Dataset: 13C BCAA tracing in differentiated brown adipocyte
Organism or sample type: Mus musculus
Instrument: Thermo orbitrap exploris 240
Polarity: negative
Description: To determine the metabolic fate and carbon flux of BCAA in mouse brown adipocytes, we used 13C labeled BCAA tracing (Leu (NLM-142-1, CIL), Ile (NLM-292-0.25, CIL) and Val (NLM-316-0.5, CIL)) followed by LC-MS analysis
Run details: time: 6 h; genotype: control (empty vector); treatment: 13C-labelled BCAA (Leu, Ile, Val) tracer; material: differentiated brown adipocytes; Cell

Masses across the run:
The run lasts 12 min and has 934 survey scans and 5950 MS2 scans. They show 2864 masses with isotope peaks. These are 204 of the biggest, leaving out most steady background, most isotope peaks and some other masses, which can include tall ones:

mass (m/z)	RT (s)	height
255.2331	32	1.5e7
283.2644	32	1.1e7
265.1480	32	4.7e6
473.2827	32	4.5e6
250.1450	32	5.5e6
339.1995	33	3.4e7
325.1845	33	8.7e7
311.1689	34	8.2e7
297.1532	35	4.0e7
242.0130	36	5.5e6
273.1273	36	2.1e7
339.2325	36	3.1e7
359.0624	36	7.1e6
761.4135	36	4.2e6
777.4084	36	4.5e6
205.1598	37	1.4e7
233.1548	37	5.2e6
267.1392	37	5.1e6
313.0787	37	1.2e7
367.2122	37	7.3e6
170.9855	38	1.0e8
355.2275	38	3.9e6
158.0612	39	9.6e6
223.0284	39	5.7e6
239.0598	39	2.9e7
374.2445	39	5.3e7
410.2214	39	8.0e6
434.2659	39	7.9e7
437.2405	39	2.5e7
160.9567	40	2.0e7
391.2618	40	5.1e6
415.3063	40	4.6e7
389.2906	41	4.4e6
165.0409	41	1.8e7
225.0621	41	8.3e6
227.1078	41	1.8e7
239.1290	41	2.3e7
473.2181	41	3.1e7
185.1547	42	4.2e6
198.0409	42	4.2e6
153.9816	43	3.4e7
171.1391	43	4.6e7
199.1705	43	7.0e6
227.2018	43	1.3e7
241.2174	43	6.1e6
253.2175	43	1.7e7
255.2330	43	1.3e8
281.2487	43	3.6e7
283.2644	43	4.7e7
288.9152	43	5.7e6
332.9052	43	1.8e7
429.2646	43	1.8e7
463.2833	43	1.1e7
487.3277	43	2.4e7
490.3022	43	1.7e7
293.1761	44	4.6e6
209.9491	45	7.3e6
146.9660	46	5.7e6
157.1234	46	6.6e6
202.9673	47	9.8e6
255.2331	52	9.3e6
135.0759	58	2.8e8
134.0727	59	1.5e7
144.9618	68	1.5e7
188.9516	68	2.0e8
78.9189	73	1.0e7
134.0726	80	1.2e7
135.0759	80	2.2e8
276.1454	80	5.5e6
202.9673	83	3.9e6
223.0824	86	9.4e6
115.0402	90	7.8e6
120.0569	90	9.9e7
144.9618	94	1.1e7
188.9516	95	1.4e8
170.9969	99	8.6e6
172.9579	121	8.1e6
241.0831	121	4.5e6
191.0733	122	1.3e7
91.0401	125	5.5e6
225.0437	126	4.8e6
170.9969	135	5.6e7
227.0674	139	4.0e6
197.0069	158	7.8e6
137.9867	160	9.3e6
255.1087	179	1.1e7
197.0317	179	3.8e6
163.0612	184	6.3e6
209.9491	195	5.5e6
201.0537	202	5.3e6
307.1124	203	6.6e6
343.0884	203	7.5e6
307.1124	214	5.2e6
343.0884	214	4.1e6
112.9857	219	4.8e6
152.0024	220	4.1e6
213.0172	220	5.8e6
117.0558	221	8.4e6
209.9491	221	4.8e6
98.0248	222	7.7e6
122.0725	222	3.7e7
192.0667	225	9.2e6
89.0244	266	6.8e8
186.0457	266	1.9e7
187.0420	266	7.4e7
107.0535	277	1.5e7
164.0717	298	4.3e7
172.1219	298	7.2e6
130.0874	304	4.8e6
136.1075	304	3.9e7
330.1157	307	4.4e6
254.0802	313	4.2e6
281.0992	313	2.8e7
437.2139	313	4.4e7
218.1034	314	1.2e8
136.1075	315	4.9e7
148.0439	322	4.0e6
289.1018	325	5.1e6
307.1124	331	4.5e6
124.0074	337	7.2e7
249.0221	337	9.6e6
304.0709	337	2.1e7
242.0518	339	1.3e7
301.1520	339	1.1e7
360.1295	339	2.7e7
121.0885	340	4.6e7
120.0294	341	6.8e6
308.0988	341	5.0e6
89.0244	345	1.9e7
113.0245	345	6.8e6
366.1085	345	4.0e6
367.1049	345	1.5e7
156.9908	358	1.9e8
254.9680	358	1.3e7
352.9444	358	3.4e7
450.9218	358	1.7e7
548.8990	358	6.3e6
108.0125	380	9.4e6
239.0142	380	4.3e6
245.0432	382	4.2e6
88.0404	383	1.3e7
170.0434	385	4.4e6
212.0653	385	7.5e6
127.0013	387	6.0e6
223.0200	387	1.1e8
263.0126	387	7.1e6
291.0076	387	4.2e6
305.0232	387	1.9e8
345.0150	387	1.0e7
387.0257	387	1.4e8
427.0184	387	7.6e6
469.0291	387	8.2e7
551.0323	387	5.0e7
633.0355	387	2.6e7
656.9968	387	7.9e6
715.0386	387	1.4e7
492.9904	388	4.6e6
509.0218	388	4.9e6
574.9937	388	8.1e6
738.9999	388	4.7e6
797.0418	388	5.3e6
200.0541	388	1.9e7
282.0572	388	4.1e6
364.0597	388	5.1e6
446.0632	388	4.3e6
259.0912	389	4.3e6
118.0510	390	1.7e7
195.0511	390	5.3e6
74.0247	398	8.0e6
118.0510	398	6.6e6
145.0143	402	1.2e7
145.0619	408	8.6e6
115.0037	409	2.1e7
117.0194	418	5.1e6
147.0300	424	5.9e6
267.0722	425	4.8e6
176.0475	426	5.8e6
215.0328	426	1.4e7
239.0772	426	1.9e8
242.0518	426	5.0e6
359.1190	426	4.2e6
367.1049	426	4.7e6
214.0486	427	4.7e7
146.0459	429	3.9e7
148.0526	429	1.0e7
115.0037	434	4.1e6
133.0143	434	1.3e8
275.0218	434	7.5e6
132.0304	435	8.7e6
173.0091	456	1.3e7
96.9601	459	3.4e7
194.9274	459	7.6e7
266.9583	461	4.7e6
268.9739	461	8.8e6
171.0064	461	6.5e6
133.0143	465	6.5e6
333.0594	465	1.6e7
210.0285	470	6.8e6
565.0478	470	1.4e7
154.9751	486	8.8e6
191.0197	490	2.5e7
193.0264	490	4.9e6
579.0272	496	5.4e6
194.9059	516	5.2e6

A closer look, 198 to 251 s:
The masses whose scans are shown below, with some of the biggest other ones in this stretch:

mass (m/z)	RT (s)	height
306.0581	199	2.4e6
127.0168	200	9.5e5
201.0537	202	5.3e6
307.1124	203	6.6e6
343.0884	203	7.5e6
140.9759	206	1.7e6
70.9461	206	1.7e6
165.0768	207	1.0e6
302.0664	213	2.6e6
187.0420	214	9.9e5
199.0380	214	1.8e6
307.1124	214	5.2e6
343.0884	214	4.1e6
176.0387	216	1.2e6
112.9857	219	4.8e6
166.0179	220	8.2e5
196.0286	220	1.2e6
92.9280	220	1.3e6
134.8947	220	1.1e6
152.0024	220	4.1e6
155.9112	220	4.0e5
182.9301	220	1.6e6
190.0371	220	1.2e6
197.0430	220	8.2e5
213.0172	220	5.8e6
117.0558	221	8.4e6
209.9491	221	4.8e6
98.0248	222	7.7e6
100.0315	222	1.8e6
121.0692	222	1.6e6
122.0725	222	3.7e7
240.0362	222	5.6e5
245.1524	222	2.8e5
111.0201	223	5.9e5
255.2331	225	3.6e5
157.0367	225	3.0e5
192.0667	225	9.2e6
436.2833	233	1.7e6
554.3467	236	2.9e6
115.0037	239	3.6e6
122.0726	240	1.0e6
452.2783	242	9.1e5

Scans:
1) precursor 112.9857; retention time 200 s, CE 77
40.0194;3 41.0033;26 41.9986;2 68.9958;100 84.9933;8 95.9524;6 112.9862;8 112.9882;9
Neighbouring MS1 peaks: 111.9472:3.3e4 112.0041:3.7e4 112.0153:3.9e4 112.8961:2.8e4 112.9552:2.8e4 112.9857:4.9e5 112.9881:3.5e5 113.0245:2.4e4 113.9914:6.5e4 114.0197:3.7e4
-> Neutral losses: CO2 to 68.9958. Fragments with one fitting formula: 41.0033 C2HO-. Formula: undetermined. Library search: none.

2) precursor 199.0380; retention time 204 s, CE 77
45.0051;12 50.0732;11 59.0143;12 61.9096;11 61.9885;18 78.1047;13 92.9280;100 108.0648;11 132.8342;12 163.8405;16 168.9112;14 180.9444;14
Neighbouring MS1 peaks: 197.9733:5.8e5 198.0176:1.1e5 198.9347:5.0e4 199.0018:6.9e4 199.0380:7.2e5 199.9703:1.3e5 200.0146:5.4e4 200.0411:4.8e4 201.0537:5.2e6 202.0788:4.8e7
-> Likely inorganic or metal-containing ion. Confidence 0.80.

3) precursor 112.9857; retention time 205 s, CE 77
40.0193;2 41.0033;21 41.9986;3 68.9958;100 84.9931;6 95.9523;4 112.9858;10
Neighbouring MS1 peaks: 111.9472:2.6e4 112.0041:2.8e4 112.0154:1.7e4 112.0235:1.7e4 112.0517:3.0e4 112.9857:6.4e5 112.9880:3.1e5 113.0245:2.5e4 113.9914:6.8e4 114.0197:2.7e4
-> Neutral losses: CO2 to 68.9958. Fragments with one fitting formula: 41.0033 C2HO-. Formula: undetermined. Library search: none.

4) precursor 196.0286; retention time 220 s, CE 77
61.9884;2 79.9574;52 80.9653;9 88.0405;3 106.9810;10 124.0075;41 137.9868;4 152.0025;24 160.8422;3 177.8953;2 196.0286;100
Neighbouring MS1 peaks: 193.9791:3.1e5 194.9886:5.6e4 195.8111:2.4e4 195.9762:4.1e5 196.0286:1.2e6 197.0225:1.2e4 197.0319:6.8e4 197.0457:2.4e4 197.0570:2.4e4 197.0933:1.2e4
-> Likely formula C5H11NO5S ([M-H]-, ion C5H10NO5S-). Confidence 0.98. Likely class: Organic sulfonic acids and derivatives.
Peak formulas, by exact mass:
  196.0286 = C5H10NO5S- (precursor)
  152.0025 = C3H6NO4S- (C2H4O lost)
  137.9868 = C2H4NO4S- (C3H6O lost)
  124.0075 = C2H6NO3S- (C3H4O2 lost)
  106.9810 = C2H3O3S- (C3H7NO2 lost)
  88.0405 = C3H6NO2-
  80.9653 = HO3S-
Ranked candidates for C5H11NO5S [M-H]-:
  2-(2-hydroxypropanoylamino)ethanesulfonic acid, CC(O)C(=O)NCCS(=O)(=O)O (in silico), p=23%
  not listed, p=77%

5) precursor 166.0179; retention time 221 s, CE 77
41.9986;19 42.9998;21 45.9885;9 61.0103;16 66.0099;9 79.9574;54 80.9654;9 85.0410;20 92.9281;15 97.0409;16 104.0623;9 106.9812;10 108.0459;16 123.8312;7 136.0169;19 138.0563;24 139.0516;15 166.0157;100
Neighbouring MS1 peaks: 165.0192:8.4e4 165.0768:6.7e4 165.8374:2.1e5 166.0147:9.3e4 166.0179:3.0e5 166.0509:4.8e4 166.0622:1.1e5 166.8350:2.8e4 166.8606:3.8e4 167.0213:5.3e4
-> Formula: undetermined. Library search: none. The spectrum may be mixed.

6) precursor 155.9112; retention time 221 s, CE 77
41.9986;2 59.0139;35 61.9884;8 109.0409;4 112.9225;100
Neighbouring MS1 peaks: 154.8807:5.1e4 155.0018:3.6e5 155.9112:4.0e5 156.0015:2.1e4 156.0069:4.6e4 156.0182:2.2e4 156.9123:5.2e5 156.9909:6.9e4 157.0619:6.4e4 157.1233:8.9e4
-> Likely inorganic or metal-containing ion. A better scan would help confirm this. Confidence 0.78.

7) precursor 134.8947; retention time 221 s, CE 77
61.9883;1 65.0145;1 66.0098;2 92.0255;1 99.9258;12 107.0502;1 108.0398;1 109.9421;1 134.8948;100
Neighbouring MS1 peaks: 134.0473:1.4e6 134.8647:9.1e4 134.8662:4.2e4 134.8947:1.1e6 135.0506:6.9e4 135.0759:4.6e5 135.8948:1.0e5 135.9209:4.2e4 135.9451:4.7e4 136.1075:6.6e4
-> Formula: undetermined. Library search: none.

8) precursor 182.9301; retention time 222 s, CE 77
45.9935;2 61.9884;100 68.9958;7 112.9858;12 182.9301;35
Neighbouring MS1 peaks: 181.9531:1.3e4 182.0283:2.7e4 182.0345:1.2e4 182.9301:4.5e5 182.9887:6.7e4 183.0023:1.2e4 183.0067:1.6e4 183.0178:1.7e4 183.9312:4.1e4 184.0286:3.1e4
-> Likely inorganic or metal-containing ion. Confidence 0.80.

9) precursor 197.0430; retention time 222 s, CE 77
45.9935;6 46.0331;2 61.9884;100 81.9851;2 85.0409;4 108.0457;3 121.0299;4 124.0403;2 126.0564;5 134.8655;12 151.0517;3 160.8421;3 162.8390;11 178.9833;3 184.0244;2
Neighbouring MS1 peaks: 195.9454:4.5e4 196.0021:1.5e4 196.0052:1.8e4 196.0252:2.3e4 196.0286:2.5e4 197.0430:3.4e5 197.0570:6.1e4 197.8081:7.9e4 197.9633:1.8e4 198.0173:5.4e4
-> Ion formula probably C7H10NaO5-. This ion alone may not settle the call. Some main peaks are unassigned, so the spectrum may be mixed.

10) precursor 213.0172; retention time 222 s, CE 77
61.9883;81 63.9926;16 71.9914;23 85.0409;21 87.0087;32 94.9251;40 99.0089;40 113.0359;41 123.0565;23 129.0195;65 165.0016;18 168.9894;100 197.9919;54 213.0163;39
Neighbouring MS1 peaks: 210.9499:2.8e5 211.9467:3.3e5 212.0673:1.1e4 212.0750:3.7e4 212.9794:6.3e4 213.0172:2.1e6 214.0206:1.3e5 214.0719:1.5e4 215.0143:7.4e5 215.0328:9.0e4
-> Ion formula C6H10ClO6-; adduct and structure open. A better scan would help confirm this.

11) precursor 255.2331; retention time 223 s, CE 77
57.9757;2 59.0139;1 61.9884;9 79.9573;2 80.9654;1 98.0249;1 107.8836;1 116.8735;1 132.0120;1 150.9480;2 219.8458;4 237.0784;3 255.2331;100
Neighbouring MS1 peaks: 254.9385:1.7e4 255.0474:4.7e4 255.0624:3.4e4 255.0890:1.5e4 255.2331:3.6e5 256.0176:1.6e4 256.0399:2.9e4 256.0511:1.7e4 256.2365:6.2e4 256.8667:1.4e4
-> Ion formula probably C16H31O2-.

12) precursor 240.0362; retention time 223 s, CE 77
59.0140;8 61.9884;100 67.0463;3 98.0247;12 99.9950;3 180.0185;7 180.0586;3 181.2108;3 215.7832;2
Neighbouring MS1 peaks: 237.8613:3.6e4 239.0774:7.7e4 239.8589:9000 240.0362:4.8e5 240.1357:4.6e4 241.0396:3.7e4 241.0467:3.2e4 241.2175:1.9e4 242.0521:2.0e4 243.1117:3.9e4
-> Ion formula probably C6H10NO9-. Confidence 0.66.
Peak formulas, by exact mass:
  98.0247 = C4H4NO2-
  59.0140 = C2H3O2-

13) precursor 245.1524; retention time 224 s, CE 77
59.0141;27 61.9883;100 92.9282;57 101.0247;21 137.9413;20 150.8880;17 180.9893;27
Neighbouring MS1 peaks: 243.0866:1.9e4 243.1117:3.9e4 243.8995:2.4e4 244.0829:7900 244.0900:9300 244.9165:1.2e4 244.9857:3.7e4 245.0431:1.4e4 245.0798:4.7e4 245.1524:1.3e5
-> Fragments with one fitting formula: 101.0247 C4H5O3-, 59.0141 C2H3O2-. Formula: undetermined. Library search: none.

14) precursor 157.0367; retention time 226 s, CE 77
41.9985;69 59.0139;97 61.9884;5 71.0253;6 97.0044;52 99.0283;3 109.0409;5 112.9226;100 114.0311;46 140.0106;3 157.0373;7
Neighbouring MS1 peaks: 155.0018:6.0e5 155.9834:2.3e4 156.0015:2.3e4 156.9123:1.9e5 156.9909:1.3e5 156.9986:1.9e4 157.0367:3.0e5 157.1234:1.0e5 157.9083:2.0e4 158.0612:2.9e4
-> Likely Allantoin, NC(=O)NC1N=C(O)N=C1O (C4H6N4O3, [M-H]-). Confidence 0.71. Likely class: Azoles. The spectrum may be mixed.
Peak formulas, by exact mass:
  157.0373 = C4H5N4O3- (precursor)
  114.0311 = C3H4N3O2- (HNCO lost)
  97.0044 = C3HN2O2- (CH4N2O lost)
  71.0253 = C2H3N2O- (C2H2N2O2 lost)
  59.0139 = C2H3O2- (C2H2N4O lost)
  41.9985 = CNO- cyanate
Ranked candidates for C4H6N4O3 [M-H]-:
  Allantoin, NC(=O)NC1N=C(O)N=C1O, p=71%
  (5-hydroxy-2-oxo-1H-imidazol-3-yl)urea, NC(=O)Nn1cc(O)[nH]c1=O, p=8%
  (4-hydroxy-2-oxo-1H-imidazol-3-yl)urea, NC(=O)Nn1c(O)c[nH]c1=O, p=4%
  6-amino-5-hydroxyimino-1,3-diazinane-2,4-dione, NC1NC(=O)NC(=O)C1=NO, p=3%
  not listed, p=14%

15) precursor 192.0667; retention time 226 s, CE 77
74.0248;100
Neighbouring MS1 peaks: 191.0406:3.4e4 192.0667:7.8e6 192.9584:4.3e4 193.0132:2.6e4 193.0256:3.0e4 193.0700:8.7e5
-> Likely Phenylacetylglycine, O=C(O)CNC(=O)Cc1ccccc1 (C10H11NO3, [M-H]-). A better scan would help confirm this. Confidence 0.87.
Peak formulas, by exact mass:
  74.0248 = C2H4NO2- glycinate
Ranked candidates for C10H11NO3 [M-H]-:
  Phenylacetylglycine, O=C(O)CNC(=O)Cc1ccccc1, p=87%
  not listed, p=13%

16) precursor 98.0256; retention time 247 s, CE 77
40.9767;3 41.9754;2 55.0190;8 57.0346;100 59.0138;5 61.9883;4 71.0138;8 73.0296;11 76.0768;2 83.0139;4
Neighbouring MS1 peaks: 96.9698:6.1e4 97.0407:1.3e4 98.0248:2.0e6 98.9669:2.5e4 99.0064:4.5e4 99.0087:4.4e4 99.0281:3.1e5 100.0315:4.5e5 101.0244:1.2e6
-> Fragments with one fitting formula: 71.0138 C3H3O2-, 55.0190 C3H3O-. Formula: undetermined. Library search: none.

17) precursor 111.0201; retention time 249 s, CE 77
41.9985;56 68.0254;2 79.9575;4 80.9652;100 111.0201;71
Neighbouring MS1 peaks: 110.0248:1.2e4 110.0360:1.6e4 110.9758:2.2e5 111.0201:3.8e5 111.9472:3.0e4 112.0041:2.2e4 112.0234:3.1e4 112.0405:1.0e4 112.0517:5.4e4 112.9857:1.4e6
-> Likely formula C4H4N2O2 ([M-H]-, ion C4H3N2O2-).

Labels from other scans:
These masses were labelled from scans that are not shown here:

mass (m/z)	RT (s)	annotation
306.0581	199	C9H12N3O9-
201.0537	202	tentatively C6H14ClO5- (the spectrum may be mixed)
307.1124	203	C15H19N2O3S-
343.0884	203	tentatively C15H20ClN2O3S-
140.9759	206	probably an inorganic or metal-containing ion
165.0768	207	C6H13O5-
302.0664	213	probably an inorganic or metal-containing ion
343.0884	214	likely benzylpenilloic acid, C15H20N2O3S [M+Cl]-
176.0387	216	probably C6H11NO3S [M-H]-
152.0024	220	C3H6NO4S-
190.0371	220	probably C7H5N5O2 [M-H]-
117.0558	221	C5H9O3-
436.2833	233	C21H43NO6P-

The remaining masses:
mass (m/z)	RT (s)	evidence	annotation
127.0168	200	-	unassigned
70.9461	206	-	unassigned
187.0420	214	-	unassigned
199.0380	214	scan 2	probably an inorganic or metal-containing ion
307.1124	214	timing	probably [M-H]- of the molecule that gives 343.0884 (likely benzylpenilloic acid)
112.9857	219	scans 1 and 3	unassigned
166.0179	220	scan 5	unassigned
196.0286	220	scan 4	probably C5H11NO5S [M-H]-
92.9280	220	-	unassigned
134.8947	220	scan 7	unassigned
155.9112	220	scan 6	probably an inorganic or metal-containing ion
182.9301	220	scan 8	probably an inorganic or metal-containing ion
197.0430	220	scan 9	tentatively C7H10NaO5- (the spectrum may be mixed)
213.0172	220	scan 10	probably C6H10ClO6-
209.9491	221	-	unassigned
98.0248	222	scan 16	unassigned
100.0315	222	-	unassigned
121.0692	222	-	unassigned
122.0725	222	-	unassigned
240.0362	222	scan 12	tentatively C6H10NO9-
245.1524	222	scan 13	unassigned
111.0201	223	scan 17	probably C4H4N2O2 [M-H]-
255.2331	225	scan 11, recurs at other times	tentatively C16H31O2- (perhaps background, or a peak's tail)
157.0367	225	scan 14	likely Allantoin, C4H6N4O3 [M-H]- (the spectrum may be mixed)
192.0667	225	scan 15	likely Phenylacetylglycine, C10H11NO3 [M-H]-
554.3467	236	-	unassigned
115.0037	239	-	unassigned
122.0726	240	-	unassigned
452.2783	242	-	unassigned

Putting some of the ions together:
- At 214 s, 2 masses probably come from one molecule, likely benzylpenilloic acid (C15H20N2O3S): 343.0884 [M+Cl]- and 307.1124 [M-H]-.